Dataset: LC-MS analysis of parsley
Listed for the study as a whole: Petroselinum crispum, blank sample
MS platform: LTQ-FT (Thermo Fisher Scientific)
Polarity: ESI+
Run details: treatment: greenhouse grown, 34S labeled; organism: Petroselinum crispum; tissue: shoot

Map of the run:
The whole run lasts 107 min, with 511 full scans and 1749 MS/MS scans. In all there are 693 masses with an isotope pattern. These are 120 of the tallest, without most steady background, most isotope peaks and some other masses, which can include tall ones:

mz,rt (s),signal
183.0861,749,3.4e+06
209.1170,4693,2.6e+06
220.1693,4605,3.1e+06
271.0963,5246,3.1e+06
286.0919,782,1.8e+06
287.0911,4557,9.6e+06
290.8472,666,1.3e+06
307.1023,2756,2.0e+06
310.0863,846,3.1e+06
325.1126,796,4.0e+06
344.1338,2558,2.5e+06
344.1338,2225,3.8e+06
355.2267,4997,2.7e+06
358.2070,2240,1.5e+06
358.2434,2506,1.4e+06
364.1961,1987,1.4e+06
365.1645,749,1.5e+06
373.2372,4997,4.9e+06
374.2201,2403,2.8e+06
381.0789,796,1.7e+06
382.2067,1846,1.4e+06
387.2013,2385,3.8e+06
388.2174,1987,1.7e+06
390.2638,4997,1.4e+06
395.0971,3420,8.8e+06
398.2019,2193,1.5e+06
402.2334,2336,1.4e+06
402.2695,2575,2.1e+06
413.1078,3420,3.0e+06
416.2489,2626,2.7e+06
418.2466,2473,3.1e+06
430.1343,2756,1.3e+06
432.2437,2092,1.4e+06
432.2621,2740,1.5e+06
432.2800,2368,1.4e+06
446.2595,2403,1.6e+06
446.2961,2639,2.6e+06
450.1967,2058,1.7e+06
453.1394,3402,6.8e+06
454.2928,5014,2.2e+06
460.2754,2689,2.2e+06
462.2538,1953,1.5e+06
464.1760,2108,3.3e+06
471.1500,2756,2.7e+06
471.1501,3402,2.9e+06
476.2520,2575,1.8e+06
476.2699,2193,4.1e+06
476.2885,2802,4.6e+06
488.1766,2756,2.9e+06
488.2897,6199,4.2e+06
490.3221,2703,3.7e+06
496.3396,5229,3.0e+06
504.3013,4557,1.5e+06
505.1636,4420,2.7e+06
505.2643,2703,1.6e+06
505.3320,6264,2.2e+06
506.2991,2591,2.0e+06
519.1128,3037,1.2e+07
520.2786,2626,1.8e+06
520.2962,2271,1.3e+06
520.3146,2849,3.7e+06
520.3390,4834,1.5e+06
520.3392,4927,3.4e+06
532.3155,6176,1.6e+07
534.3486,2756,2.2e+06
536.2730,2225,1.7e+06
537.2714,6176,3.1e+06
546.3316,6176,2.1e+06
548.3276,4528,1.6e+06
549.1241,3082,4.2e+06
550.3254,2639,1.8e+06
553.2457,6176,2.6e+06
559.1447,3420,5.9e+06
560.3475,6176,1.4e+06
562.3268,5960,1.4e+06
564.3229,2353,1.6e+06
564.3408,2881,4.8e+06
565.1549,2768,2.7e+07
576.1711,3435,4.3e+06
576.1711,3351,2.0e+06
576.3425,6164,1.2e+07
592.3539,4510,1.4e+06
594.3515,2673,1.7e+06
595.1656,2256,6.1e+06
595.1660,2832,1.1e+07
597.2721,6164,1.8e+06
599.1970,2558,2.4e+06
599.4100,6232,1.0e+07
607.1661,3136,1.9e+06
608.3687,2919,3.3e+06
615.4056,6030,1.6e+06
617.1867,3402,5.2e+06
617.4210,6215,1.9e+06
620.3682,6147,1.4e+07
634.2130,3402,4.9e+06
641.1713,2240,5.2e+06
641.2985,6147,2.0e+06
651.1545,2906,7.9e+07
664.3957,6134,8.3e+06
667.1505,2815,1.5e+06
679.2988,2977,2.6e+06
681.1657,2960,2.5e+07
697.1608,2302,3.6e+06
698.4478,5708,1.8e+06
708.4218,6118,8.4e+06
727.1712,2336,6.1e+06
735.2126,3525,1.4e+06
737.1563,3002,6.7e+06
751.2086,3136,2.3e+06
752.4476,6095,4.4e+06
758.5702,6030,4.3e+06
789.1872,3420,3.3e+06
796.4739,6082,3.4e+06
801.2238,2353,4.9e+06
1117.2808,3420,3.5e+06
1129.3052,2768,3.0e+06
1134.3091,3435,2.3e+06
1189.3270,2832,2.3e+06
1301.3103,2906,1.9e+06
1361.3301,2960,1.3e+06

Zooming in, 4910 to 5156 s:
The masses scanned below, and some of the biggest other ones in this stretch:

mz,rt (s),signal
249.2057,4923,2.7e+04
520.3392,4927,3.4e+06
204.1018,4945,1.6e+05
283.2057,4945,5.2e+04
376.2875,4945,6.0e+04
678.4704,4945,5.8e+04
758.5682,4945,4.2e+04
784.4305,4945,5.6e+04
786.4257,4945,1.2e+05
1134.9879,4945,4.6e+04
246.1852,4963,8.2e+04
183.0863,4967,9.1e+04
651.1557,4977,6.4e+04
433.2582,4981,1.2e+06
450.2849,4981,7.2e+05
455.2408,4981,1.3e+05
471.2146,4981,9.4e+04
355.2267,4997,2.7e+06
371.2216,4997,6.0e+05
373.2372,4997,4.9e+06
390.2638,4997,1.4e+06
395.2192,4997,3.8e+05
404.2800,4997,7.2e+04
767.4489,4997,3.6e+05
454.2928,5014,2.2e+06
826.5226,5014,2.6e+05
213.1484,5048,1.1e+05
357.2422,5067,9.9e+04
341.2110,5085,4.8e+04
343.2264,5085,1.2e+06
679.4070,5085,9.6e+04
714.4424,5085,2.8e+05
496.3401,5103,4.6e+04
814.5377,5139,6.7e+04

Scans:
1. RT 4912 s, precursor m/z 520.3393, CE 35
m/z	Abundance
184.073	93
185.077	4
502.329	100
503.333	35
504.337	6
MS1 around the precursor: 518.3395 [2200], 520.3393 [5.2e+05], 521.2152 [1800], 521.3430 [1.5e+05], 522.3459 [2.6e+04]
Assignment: Assigned ions: 502.329 C26H49NO6P+, 184.073 C5H15NO4P+. C26H51NO7P+; most likely C26H50NO7P as [M+H]+. No structure assigned. Class: Glycerophospholipids.

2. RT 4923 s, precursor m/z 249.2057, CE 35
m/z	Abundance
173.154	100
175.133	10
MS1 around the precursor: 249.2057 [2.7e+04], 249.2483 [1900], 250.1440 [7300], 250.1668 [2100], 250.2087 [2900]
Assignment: Fragments: 175.133 C9H19O3+, 173.154 C10H21O2+. Tentative composition C13H29O4+.

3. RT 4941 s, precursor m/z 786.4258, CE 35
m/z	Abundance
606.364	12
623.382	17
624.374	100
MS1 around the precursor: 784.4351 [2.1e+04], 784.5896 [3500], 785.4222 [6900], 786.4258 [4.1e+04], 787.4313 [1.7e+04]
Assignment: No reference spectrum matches. Formula: undetermined. Neutral losses: C6H10O5 to 624.374, C6H12O6 to 606.364.

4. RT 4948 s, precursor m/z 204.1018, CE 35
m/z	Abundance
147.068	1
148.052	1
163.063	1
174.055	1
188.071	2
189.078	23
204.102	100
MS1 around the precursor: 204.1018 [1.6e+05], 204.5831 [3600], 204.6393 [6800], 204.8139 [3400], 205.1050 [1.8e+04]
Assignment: Peaks explained: 188.071 C11H10NO2+, 174.055 C10H8NO2+. The ion is C12H14NO2+.

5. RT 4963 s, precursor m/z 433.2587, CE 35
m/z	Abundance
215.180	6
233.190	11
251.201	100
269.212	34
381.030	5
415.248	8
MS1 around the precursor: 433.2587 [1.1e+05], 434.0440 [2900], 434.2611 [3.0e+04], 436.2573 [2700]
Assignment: The ion is C25H37O6+.

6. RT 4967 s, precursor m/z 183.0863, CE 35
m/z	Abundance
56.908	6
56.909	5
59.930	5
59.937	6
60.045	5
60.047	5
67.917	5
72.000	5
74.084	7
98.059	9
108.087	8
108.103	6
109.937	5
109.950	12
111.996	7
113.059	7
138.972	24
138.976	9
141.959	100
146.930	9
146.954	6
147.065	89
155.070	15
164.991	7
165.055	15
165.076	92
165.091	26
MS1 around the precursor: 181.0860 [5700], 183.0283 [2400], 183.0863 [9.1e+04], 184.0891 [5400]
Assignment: The ion is C6H15O6+. Much of the strong signal is not assigned to this ion.

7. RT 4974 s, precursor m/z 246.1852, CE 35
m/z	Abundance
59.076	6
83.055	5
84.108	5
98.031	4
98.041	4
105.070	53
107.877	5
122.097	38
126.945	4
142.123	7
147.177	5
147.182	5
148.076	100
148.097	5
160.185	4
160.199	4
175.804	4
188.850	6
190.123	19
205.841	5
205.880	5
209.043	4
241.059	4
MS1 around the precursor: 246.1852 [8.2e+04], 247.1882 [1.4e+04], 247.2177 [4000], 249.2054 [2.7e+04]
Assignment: Fragments: 148.076 C9H10NO+, 122.097 C8H12N+, 105.070 C8H9+. The ion is C16H24NO+.
Possible structures for C16H25NO2 [M+H-H2O]+ (probability): CCCCCC(O)CC(=O)NCCc1ccccc1 (in silico): 20%; not listed: 80%

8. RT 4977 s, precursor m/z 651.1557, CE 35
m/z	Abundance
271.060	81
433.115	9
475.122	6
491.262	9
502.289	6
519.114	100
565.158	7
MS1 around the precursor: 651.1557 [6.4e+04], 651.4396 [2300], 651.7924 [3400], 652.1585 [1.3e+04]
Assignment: C29H31O17+; most likely C29H30O17 as [M+H]+. No structure assigned.

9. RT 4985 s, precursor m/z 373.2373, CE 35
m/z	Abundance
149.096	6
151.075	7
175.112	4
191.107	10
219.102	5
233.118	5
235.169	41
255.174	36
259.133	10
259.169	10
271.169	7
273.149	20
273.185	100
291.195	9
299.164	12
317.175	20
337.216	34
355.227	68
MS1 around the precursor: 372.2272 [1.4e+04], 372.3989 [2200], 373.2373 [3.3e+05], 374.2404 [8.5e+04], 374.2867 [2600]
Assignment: The ion is C23H33O4+.

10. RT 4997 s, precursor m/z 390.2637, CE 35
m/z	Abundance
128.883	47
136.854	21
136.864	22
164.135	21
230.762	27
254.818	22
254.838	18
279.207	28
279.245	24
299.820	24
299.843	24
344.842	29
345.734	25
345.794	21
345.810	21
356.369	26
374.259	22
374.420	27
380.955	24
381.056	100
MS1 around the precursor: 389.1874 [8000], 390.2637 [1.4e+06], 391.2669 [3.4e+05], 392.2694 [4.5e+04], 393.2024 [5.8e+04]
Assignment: The ion is C23H36NO4+. This ion alone may not settle the call. Much of the strong signal is not assigned to this ion.

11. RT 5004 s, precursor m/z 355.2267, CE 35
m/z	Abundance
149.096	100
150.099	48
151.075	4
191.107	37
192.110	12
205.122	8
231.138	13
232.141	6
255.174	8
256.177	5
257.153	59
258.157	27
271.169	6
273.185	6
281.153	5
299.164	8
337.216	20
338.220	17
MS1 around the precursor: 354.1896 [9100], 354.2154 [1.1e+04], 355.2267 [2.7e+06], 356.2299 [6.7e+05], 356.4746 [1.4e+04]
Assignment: This mass peaks at the same time as that of scan 9, and the two masses fit one molecule, C23H32O4, as [M+H]+ there and [M+H-H2O]+ here. That would make the ion C23H31O3+.

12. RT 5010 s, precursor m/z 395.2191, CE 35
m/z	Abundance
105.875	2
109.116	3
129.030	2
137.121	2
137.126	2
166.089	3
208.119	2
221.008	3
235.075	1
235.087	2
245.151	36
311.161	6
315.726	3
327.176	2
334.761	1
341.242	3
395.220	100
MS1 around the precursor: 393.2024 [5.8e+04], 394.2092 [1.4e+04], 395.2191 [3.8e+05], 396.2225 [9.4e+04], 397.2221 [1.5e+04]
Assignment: This mass peaks at the same time as that of scan 9, and the two masses fit one molecule, C23H32O4, as [M+H]+ there and [M+Na]+ here. That would make the ion C23H32NaO4+.

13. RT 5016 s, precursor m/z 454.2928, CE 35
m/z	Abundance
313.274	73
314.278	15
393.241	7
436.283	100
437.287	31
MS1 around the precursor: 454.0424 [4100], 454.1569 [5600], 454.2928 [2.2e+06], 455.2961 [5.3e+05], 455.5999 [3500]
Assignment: Fragments are those of a lysophosphatidylethanolamine. Mass fits LPE 16:0, C21H44NO7P, as [M+H]+. Branching and the place of the chain on the backbone are not determined.

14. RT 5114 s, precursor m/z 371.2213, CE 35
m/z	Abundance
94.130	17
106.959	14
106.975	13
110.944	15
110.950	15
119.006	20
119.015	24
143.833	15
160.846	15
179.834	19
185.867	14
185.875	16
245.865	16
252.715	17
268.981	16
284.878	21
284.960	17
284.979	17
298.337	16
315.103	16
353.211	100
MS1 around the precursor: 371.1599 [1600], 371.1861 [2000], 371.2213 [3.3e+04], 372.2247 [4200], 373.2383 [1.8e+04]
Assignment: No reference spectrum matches. Candidate ion formulas, none certain: C23H31O4+, score 0.33. Neutral losses: H2O to 353.211.

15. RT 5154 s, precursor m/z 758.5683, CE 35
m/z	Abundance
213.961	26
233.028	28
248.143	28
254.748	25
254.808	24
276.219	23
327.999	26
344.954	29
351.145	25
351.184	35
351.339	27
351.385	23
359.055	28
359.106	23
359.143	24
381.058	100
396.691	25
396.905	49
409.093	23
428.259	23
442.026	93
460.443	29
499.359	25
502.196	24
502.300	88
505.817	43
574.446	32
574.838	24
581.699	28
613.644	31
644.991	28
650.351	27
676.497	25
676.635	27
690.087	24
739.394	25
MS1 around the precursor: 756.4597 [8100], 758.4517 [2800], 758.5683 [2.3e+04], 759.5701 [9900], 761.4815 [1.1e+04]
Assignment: Tentative composition C42H81NO8P+. Much of the strong signal is not assigned to this ion.

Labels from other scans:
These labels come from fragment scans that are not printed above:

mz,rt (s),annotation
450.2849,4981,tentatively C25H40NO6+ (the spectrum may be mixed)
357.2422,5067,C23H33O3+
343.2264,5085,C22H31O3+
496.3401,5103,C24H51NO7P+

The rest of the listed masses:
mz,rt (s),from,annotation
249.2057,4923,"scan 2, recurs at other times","tentatively C13H29O4+ (perhaps background, or a peak's tail)"
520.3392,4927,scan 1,probably C26H50NO7P [M+H]+
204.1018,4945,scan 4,C12H14NO2+
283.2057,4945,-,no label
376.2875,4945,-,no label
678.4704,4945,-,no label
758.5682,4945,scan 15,tentatively C42H81NO8P+ (the spectrum may be mixed)
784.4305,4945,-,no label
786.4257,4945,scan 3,no label
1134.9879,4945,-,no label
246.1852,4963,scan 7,C16H24NO+
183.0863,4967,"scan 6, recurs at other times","probably C6H15O6+ (the spectrum may be mixed) (perhaps background, or a peak's tail)"
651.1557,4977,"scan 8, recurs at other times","probably C29H30O17 [M+H]+ (perhaps background, or a peak's tail)"
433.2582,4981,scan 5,"C25H37O6+, which with 455.2408 and 471.2146 fits [M+H]+ of C25H36O6"
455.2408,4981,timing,probably [M+Na]+ of the molecule that gives 433.2582 (C25H36O6)
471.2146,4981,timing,probably [M+K]+ of the molecule that gives 433.2582 (C25H36O6)
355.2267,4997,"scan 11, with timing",probably [M+H-H2O]+ of the molecule that gives 373.2372 (C23H32O4)
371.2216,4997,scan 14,no label
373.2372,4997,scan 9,"C23H33O4+, which with 395.2192, 355.2267 and 767.4489 fits [M+H]+ of C23H32O4"
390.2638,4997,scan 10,probably C23H36NO4+ (the spectrum may be mixed)
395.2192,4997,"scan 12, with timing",probably [M+Na]+ of the molecule that gives 373.2372 (C23H32O4)
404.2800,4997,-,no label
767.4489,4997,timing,probably [2M+Na]+ of the molecule that gives 373.2372 (C23H32O4)
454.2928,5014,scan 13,"LPE 16:0, C21H44NO7P [M+H]+"
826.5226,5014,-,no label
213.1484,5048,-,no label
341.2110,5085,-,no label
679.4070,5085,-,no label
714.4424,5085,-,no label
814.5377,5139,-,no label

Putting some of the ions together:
- At 4981 s, 3 masses probably come from one molecule, C25H36O6: 433.2582 [M+H]+, 455.2408 [M+Na]+ and 471.2146 [M+K]+.
- At 4997 s, 4 masses probably come from one molecule, C23H32O4: 373.2372 [M+H]+, 395.2192 [M+Na]+, 355.2267 [M+H-H2O]+ and 767.4489 [2M+Na]+.